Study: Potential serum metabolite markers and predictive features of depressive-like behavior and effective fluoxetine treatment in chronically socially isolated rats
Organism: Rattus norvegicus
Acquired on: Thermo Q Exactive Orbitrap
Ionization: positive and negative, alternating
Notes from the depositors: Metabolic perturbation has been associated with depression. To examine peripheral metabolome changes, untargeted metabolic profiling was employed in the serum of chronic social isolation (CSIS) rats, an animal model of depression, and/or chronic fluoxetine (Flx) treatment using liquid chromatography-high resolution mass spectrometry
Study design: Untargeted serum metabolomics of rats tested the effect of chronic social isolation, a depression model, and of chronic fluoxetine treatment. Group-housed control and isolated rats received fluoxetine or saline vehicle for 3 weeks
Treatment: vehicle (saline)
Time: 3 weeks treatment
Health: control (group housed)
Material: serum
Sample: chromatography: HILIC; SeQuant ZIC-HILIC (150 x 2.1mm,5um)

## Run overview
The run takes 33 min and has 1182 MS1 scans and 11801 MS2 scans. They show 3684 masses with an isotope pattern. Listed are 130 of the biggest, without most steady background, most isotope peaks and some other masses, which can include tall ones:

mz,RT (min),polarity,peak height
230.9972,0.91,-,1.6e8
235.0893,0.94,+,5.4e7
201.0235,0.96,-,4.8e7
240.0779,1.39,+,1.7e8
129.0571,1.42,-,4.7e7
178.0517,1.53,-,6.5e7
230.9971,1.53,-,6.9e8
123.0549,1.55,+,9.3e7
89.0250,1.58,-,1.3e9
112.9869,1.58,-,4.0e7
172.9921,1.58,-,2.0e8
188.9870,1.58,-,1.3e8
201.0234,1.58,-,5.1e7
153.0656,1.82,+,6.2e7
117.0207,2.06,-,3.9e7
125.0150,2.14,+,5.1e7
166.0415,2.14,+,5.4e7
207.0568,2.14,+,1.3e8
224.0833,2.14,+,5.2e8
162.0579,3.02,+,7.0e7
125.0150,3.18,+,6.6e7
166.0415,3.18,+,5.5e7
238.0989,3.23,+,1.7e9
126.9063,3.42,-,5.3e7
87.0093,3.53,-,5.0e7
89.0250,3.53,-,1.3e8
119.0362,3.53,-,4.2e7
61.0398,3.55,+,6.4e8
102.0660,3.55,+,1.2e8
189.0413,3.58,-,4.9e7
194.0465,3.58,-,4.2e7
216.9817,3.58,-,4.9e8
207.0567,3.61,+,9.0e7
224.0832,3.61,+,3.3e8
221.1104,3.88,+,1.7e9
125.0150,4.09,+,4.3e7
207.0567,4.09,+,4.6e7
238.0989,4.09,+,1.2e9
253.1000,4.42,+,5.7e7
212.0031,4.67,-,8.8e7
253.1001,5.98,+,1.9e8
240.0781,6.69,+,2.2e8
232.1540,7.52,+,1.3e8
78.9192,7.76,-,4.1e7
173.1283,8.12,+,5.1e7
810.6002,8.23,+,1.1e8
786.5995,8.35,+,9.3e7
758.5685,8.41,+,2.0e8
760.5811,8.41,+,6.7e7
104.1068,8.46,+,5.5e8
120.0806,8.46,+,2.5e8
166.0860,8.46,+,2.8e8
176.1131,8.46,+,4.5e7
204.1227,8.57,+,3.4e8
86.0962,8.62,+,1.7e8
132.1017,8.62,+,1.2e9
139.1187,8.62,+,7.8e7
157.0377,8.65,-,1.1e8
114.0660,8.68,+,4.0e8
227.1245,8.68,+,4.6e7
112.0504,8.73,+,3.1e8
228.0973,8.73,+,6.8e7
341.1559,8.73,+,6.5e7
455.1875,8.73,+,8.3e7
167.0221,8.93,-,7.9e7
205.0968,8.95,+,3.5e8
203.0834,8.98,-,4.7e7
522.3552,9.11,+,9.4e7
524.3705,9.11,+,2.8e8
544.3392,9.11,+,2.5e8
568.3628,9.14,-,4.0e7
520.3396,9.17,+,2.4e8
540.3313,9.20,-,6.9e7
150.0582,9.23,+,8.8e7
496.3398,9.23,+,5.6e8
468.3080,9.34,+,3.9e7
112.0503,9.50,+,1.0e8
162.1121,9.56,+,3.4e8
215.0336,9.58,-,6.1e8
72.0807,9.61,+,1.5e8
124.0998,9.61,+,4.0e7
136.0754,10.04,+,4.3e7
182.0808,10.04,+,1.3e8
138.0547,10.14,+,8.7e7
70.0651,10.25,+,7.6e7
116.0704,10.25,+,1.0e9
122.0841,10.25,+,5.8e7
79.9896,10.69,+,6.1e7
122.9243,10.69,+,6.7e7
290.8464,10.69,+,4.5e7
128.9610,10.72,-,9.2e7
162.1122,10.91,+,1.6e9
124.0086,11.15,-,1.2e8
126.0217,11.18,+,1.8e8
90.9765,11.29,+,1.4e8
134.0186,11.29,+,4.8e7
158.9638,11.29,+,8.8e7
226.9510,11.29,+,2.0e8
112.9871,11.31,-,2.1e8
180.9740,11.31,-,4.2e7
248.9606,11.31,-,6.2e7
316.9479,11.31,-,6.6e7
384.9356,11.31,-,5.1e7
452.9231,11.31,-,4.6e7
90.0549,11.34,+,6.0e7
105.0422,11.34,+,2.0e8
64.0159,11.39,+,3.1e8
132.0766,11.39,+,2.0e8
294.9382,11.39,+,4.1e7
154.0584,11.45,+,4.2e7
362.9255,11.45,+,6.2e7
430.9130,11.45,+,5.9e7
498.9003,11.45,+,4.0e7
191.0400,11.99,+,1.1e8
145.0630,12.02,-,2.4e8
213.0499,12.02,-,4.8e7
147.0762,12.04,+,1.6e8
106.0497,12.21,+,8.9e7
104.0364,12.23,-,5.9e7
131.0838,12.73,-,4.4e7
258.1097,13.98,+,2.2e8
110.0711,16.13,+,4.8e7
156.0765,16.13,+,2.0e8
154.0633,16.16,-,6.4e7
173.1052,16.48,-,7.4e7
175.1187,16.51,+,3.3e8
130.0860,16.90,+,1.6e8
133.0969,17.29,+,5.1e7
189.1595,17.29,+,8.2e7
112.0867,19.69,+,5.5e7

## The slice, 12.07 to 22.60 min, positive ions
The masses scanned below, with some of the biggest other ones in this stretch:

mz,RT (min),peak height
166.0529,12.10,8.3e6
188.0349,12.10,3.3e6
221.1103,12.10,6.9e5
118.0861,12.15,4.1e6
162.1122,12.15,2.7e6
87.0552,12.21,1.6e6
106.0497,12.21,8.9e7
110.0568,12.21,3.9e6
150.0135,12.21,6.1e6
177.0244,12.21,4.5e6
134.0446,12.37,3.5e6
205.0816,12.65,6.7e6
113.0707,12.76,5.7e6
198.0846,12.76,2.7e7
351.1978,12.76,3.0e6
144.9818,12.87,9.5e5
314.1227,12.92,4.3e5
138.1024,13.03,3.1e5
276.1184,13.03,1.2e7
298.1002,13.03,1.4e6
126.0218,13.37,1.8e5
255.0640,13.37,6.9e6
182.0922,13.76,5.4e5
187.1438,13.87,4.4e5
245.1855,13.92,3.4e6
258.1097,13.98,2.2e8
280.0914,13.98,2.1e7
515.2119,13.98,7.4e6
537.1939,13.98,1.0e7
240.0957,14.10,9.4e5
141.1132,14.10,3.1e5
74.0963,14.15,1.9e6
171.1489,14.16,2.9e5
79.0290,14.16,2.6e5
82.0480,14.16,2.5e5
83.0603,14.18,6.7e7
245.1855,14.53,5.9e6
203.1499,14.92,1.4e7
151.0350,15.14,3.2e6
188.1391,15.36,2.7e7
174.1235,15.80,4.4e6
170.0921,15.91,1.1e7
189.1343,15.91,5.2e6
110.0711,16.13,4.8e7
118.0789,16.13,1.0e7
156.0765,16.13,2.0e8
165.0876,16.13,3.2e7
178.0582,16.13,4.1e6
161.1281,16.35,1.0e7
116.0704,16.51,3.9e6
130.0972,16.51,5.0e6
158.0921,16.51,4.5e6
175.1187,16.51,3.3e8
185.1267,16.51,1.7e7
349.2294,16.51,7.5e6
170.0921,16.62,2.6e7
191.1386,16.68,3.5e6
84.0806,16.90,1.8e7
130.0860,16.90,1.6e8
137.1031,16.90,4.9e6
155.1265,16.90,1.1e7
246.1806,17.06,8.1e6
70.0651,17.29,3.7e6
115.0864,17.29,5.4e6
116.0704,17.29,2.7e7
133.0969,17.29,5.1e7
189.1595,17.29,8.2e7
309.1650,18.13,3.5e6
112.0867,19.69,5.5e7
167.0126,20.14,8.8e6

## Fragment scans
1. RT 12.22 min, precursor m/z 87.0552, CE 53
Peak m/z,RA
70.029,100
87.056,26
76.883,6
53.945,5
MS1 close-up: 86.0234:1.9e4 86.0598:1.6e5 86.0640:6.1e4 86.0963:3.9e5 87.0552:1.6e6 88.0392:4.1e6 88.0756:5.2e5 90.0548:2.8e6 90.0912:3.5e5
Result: Ion C3H7N2O+, likely [M+H]+ of C3H6N2O; structure open. Estimated probability 0.91.
Assigned peaks: 70.029 C3H4NO+ (NH3 lost); 87.056 C3H7N2O+ (precursor)
Ranked candidates for C3H6N2O [M+H]+: 0.33 2-Imidazolidinone, O=C1NCCN1; 0.03 2-aminoprop-2-enamide, C=C(N)C(N)=O; 0.64 other

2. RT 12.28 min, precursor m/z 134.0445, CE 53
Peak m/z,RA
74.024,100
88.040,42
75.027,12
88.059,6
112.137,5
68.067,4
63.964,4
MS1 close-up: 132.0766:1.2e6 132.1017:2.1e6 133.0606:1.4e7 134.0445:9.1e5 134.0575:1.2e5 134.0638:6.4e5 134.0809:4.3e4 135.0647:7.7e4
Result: [M+H]+ of C4H7NO4: Aspartic acid, NC(CC(=O)O)C(=O)O. Estimated probability 0.97. Likely class: Carboxylic acids and derivatives.
Assigned peaks: 74.024 C2H4NO2+ (C2H4O2 lost); 88.040 C3H6NO2+ (CH2O2 lost)
Ranked candidates for C4H7NO4 [M+H]+: 0.97 Aspartic acid, NC(CC(=O)O)C(=O)O; 0.03 other

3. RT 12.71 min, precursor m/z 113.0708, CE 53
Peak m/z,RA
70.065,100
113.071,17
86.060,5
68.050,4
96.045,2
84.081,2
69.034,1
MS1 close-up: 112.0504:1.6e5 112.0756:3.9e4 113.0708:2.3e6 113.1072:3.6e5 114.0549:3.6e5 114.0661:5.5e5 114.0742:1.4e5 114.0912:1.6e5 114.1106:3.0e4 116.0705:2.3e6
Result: Ion formula C5H9N2O+; adduct and structure open. Estimated probability 1.00.
Assigned peaks: 70.065 C4H8N+ (HNCO lost); 86.060 C4H8NO+ (HCN lost); 113.071 C5H9N2O+ (precursor)

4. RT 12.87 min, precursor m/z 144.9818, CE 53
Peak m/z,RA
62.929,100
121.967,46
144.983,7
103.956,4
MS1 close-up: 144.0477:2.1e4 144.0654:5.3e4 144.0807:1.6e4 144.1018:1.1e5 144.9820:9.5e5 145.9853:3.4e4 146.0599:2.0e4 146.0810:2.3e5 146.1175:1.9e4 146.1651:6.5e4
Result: Likely inorganic or metal-containing ion. Estimated probability 0.80.

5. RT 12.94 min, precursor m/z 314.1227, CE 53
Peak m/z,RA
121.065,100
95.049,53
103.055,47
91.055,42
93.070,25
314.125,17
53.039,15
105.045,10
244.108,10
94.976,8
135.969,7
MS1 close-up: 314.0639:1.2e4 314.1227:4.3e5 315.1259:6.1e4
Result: Ion formula C14H20NO7+; adduct and structure open. Estimated probability 1.00.
Assigned peaks: 53.039 C4H5+; 91.055 C7H7+; 93.070 C7H9+; 95.049 C6H7O+; 103.055 C8H7+; 121.065 C8H9O+; 314.125 C14H20NO7+ (precursor)

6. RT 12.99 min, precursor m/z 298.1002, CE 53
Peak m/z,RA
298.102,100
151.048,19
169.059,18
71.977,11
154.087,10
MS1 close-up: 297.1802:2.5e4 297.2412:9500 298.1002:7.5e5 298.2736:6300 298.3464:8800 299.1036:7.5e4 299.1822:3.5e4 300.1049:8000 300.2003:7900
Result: Tentatively gamma-Glutamylglutamine, NC(=O)CCC(NC(=O)CCC(N)C(=O)O)C(=O)O (C10H17N3O6, [M+Na]+). Estimated probability 0.68. Likely class: Carboxylic acids and derivatives. This ion alone may not settle the call.
Assigned peaks: 151.048 C5H8N2NaO2+; 154.087 C8H12NO2+; 169.059 C5H10N2NaO3+; 298.102 C10H17N3NaO6+ (precursor)

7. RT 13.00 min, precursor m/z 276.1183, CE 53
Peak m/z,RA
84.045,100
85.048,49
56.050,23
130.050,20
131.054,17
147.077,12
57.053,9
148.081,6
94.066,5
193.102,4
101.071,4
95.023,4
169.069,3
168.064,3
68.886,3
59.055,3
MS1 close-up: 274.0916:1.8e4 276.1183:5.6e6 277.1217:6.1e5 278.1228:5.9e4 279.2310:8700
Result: Appears at about the same time as scan 6, and together they fit one molecule, C10H17N3O6, as [M+Na]+ there and [M+H]+ here. The ion is then C10H18N3O6+.
Assigned peaks: 56.050 C3H6N+; 84.045 C4H6NO+; 94.066 C6H8N+; 130.050 C5H8NO3+; 147.077 C5H11N2O3+

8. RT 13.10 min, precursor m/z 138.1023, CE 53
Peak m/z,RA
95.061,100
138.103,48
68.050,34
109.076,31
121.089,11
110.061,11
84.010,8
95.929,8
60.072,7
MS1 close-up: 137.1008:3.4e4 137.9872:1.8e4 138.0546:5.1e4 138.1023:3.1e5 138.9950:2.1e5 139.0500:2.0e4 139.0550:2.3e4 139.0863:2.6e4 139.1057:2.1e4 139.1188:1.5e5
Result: Ion C7H12N3+, likely [M+H]+ of C7H11N3; structure open. Estimated probability 0.97.
Assigned peaks: 68.050 C4H6N+ (C3H6N2 lost); 95.061 C5H7N2+ (C2H5N lost); 109.076 C6H9N2+ (CH3N lost); 138.103 C7H12N3+ (precursor)
Ranked candidates for C7H11N3 [M+H]+: 0.45 5-methyl-3,4,6,7-tetrahydroimidazo[4,5-c]pyridine, CN1CCc2nc[nH]c2C1; 0.55 other

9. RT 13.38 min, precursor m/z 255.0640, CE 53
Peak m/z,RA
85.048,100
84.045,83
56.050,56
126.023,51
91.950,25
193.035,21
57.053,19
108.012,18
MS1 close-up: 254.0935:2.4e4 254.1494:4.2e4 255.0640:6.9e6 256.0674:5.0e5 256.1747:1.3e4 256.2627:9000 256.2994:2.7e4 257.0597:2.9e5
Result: Ion formula C7H15N2O6S+; adduct and structure open. Estimated probability 0.95. Likely class: Carboxylic acids and derivatives.
Assigned peaks: 56.050 C3H6N+; 84.045 C4H6NO+; 108.012 C2H6NO2S+; 126.023 C2H8NO3S+

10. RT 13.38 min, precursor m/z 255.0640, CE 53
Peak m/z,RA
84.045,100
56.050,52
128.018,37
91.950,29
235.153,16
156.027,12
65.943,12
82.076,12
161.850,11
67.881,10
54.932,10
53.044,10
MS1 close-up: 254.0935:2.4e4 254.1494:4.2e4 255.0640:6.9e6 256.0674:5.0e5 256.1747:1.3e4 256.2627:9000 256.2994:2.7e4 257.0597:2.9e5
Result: Tentatively Glutaurine, NC(CCC(=O)NCCS(=O)(=O)O)C(=O)O (C7H14N2O6S, [M+H]+). Estimated probability 0.69. Likely class: Carboxylic acids and derivatives. This scan alone may not settle the call.
Assigned peaks: 56.050 C3H6N+; 84.045 C4H6NO+
Ranked candidates for C7H14N2O6S [M+H]+: 0.69 Glutaurine, NC(CCC(=O)NCCS(=O)(=O)O)C(=O)O; 0.05 4-amino-5-oxo-5-(2-sulfoethylamino)pentanoic acid, NC(CCC(=O)O)C(=O)NCCS(=O)(=O)O; 0.26 other

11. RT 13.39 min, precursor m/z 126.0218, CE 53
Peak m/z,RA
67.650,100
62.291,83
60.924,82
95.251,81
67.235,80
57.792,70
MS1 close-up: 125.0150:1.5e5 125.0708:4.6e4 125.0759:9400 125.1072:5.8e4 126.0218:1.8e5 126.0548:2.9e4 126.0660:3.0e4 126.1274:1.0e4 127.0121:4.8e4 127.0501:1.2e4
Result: Appears at about the same time as scan 9, whose fragments include this mass, so it may be a piece broken off in the ion source. From this scan alone: Tentative composition C2H8NO3S+. Possibly formed in the source. Much of the strong signal is not assigned to this ion.

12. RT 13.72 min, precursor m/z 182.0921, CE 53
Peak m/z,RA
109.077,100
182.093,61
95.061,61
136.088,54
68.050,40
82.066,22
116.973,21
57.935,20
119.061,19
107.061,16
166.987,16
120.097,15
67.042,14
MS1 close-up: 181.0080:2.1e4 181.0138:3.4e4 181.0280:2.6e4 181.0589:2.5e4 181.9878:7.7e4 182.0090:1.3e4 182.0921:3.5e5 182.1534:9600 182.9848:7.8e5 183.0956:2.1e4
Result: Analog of histidine (NC(Cc1cnc[nH]1)C(=O)O); mass difference +26.0157, +C2H2. Likely C8H11N3O2, observed as [M+H]+. The link is tentative.
Assigned peaks: 68.050 C4H6N+; 82.066 C5H8N+; 95.061 C5H7N2+ (C3H5NO2 lost); 107.061 C6H7N2+ (C2H5NO2 lost); 109.077 C6H9N2+ (C2H3NO2 lost); 119.061 C7H7N2+ (CH5NO2 lost); 136.088 C7H10N3+ (CH2O2 lost); 182.093 C8H12N3O2+ (precursor)

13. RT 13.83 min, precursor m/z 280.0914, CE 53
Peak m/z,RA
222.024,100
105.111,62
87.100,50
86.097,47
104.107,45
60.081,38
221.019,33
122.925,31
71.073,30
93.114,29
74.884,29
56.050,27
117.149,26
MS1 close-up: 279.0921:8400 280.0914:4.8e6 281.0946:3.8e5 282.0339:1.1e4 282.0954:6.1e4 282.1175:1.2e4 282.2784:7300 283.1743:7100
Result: Ion formula C8H20NNaO6P+; adduct and structure open. Much of the strong signal is not assigned to this ion.

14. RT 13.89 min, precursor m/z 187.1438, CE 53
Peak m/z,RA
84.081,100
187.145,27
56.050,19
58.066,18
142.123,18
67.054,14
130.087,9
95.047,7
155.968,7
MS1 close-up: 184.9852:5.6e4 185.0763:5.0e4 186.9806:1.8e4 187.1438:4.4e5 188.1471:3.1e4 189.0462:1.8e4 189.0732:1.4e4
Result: Ion formula C9H19N2O2+; adduct and structure open. Estimated probability 1.00.
Assigned peaks: 56.050 C3H6N+; 58.066 C3H8N+; 67.054 C5H7+; 84.081 C5H10N+; 130.087 C6H12NO2+ (C3H7N lost); 142.123 C8H16NO+ (CH3NO lost); 187.145 C9H19N2O2+ (precursor)

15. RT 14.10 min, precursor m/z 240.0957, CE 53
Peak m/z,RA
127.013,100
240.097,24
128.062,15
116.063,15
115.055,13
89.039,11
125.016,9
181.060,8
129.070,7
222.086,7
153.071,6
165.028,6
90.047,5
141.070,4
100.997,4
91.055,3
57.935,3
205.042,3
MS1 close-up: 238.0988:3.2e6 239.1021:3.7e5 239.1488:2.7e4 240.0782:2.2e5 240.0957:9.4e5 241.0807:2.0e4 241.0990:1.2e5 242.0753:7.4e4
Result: Ion formula C13H17ClNO+; adduct and structure open. The selected precursor is its M+2 isotope peak.

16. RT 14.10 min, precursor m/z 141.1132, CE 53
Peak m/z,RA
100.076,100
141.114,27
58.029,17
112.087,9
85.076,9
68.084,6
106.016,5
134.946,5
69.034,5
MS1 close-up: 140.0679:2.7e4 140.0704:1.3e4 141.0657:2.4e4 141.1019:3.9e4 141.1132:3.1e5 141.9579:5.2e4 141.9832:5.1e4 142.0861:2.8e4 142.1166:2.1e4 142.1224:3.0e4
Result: Ion formula C6H13N4+; adduct and structure open. Much of the strong signal is not assigned to this ion.

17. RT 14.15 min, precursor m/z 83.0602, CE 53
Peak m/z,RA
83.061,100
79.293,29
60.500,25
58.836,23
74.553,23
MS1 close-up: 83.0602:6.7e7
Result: Ion formula C4H7N2+; adduct and structure open. This scan alone may not settle the call.

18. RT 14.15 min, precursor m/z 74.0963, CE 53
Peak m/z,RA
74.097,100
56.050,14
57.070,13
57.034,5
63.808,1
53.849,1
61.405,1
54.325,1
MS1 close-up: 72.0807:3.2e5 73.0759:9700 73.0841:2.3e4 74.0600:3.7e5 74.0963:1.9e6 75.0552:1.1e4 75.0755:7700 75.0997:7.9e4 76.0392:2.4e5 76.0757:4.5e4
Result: Ion formula C4H12N+; adduct and structure open.

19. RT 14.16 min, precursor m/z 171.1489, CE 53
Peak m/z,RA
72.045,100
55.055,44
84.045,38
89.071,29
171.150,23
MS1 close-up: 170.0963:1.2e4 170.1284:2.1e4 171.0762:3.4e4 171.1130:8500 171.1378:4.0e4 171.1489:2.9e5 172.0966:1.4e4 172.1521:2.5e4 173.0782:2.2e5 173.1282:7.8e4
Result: Ion C9H19N2O+, likely [M+H]+ of C9H18N2O; structure open. Estimated probability 0.88. Likely class: Organic carbonic acids and derivatives.
Assigned peaks: 55.055 C4H7+; 72.045 C3H6NO+ (C6H13N lost); 84.045 C4H6NO+ (C5H13N lost); 89.071 C3H9N2O+ (C6H10 lost); 171.150 C9H19N2O+ (precursor)
Ranked candidates for C9H18N2O [M+H]+: 0.12 1-Cyclohexyl-3-ethylurea, CCNC(=O)NC1CCCCC1; 0.08 3-Cyclohexyl-1,1-dimethylurea, CN(C)C(=O)NC1CCCCC1; 0.80 other

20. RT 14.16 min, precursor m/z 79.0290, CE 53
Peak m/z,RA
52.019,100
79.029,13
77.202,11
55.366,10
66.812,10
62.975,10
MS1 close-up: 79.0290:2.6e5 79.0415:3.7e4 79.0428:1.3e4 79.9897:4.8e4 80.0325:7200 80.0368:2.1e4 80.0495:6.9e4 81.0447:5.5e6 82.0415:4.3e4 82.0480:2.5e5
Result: Ion C4H3N2+, likely [M+H]+ of C4H2N2; structure open. Estimated probability 0.75.
Assigned peaks: 52.019 C3H2N+ (HCN lost); 79.029 C4H3N2+ (precursor)

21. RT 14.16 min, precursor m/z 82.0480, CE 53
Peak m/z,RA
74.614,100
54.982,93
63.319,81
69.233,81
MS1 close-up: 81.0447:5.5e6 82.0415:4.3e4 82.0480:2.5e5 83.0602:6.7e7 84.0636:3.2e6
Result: Ion formula C4H5N2+; adduct and structure open. The selected precursor is its M+1 isotope peak.

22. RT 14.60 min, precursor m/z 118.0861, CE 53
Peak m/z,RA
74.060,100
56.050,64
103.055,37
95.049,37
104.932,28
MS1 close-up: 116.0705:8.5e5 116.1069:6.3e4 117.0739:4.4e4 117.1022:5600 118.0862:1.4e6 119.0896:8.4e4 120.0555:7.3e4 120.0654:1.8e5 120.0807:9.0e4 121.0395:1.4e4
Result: Ion formula C5H12NO2+; adduct and structure open. Estimated probability 0.99.
Assigned peaks: 56.050 C3H6N+ (C2H6O2 lost); 74.060 C3H8NO+ (C2H4O lost)

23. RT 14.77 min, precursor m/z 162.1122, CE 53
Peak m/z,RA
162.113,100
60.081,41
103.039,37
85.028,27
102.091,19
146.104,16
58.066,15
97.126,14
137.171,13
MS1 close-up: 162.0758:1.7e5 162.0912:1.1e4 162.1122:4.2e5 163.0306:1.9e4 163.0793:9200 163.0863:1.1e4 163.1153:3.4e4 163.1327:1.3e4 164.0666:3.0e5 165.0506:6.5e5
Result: Ion formula C7H16NO3+; adduct and structure open. Estimated probability 1.00.
Assigned peaks: 58.066 C3H8N+; 60.081 C3H10N+; 85.028 C4H5O2+; 102.091 C5H12NO+ (C2H4O2 lost); 103.039 C4H7O3+ (C3H9N lost); 162.113 C7H16NO3+ (precursor)

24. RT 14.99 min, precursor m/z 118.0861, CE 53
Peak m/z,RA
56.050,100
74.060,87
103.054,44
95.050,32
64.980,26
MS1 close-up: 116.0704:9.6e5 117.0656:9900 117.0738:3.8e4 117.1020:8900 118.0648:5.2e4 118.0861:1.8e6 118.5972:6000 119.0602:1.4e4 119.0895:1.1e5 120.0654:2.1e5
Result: Ion formula C5H12NO2+; adduct and structure open. Estimated probability 0.99.
Assigned peaks: 56.050 C3H6N+ (C2H6O2 lost); 74.060 C3H8NO+ (C2H4O lost)

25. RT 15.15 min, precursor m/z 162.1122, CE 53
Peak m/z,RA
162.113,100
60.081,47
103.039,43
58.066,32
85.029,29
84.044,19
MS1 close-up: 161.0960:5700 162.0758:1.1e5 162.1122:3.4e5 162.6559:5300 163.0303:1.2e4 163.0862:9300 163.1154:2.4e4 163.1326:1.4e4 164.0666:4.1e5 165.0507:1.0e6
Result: Ion formula C7H16NO3+; adduct and structure open. Estimated probability 1.00.
Assigned peaks: 58.066 C3H8N+; 60.081 C3H10N+; 84.044 C4H6NO+; 85.029 C4H5O2+; 103.039 C4H7O3+ (C3H9N lost); 162.113 C7H16NO3+ (precursor)

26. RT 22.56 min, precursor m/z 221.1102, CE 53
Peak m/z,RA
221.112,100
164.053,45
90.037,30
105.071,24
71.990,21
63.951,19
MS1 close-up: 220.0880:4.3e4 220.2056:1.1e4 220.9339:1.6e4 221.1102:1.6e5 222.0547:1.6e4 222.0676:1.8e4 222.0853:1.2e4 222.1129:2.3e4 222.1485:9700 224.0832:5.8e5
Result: [M+H]+ of C12H16N2S: Xylazine, Cc1cccc(C)c1NC1=NCCCS1. Estimated probability 0.93. Likely class: Benzene and substituted derivatives.
Assigned peaks: 71.990 C2H2NS+; 90.037 C3H8NS+; 105.071 C8H9+ (piece *c1c(C)cccc1C); 164.053 C9H10NS+ (C3H7N lost); 221.112 C12H17N2S+ (precursor)
Ranked candidates for C12H16N2S [M+H]+: 0.93 Xylazine, Cc1cccc(C)c1NC1=NCCCS1; 0.07 other

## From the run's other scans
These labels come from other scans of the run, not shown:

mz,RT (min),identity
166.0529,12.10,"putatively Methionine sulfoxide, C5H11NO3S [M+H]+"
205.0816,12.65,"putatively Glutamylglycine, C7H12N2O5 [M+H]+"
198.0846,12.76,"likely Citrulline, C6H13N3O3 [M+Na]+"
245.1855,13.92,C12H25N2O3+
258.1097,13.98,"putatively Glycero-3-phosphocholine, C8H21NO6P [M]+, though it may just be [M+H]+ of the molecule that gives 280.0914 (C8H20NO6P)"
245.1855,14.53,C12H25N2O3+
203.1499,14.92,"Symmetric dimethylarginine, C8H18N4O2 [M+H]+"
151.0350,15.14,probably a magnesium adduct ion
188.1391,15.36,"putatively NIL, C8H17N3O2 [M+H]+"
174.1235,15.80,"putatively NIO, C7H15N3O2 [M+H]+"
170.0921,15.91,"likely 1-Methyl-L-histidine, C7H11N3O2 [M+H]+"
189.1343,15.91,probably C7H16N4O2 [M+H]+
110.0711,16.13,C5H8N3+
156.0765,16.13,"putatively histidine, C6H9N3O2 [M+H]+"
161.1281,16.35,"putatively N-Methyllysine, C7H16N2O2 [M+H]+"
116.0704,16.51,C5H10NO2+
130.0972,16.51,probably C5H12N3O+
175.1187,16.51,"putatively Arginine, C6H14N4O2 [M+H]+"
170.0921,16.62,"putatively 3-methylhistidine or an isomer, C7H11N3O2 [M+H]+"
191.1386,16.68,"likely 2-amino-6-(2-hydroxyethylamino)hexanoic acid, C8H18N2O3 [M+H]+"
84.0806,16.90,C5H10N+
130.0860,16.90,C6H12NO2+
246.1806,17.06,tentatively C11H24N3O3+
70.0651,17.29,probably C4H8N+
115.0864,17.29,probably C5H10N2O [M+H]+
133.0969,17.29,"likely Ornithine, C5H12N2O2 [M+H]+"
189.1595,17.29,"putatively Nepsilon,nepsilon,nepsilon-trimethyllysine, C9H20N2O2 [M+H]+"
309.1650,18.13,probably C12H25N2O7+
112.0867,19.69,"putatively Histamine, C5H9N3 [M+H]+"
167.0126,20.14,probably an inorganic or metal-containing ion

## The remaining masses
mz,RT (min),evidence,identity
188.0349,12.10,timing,probably [M+Na]+ of the molecule that gives 166.0529 (putatively Methionine sulfoxide)
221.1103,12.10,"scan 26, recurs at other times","Xylazine, C12H16N2S [M+H]+ (perhaps background, or a peak's tail)"
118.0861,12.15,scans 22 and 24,C5H12NO2+
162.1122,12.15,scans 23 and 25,C7H16NO3+
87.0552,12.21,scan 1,probably C3H6N2O [M+H]+
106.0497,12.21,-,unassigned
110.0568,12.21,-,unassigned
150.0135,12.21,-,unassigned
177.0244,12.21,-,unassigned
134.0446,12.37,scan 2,"Aspartic acid, C4H7NO4 [M+H]+"
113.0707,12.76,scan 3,C5H9N2O+
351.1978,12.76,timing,probably [2M+H]+ of the molecule that gives 198.0846 (likely Citrulline)
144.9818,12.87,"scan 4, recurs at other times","probably an inorganic or metal-containing ion (perhaps background, or a peak's tail)"
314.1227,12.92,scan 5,C14H20NO7+
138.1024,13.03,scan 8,probably C7H11N3 [M+H]+
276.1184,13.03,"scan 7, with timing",probably [M+H]+ of the molecule that gives 298.1002 (tentatively gamma-Glutamylglutamine)
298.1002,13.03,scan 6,"tentatively gamma-Glutamylglutamine, C10H17N3O6 [M+Na]+"
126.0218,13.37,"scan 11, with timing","C2H8NO3S+, probably an in-source fragment of the molecule that gives 255.0640 (tentatively Glutaurine)"
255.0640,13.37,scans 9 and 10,"tentatively Glutaurine, C7H14N2O6S [M+H]+"
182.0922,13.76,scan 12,probably C8H11N3O2 [M+H]+
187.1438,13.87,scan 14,C9H19N2O2+
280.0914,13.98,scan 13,"probably C8H20NNaO6P+ (the spectrum may be mixed), which with 515.2119 and 537.1939 fits [M+Na]+ of C8H20NO6P"
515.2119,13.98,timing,probably [2M+H]+ of the molecule that gives 280.0914 (C8H20NO6P)
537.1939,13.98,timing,probably [2M+Na]+ of the molecule that gives 280.0914 (C8H20NO6P)
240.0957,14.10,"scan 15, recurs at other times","perhaps an isotope peak of C13H17ClNO+ (perhaps background, or a peak's tail)"
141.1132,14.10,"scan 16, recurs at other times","probably C6H13N4+ (the spectrum may be mixed) (perhaps background, or a peak's tail)"
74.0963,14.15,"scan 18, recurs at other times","probably C4H12N+ (perhaps background, or a peak's tail)"
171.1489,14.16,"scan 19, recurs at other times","probably C9H18N2O [M+H]+ (perhaps background, or a peak's tail)"
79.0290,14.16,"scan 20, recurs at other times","probably C4H2N2 [M+H]+ (perhaps background, or a peak's tail)"
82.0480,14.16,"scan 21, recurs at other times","perhaps an isotope peak of C4H5N2+ (perhaps background, or a peak's tail)"
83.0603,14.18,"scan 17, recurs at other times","probably C4H7N2+ (perhaps background, or a peak's tail)"
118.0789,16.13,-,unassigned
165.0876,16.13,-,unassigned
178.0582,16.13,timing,probably [M+Na]+ of the molecule that gives 156.0765 (putatively histidine)
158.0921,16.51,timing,probably [M+H-NH3]+ of the molecule that gives 175.1187 (putatively Arginine)
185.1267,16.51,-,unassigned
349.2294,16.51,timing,probably [2M+H]+ of the molecule that gives 175.1187 (putatively Arginine)
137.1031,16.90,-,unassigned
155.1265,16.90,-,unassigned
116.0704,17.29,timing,probably [M+H-NH3]+ of the molecule that gives 133.0969 (likely Ornithine)

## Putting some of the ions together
- At 12.10 min, 2 masses probably come from one molecule, putatively Methionine sulfoxide (C5H11NO3S): 166.0529 [M+H]+ and 188.0349 [M+Na]+.
- At 12.76 min, 2 masses probably come from one molecule, likely Citrulline (C6H13N3O3): 198.0846 [M+Na]+ and 351.1978 [2M+H]+.
- At 13.03 min, 2 masses probably come from one molecule, tentatively gamma-Glutamylglutamine (C10H17N3O6): 298.1002 [M+Na]+ and 276.1184 [M+H]+.
- At 13.37 min, 2 masses probably come from one molecule, tentatively Glutaurine (C7H14N2O6S): 255.0640 [M+H]+ and 126.0218 fragment.
- At 13.98 min, 3 masses probably come from one molecule, C8H20NO6P: 280.0914 [M+Na]+, 515.2119 [2M+H]+ and 537.1939 [2M+Na]+.
- At 16.13 min, 2 masses probably come from one molecule, putatively histidine (C6H9N3O2): 156.0765 [M+H]+ and 178.0582 [M+Na]+.
- At 16.51 min, 3 masses probably come from one molecule, putatively Arginine (C6H14N4O2): 175.1187 [M+H]+, 349.2294 [2M+H]+ and 158.0921 [M+H-NH3]+.
- At 17.29 min, 2 masses probably come from one molecule, likely Ornithine (C5H12N2O2): 133.0969 [M+H]+ and 116.0704 [M+H-NH3]+.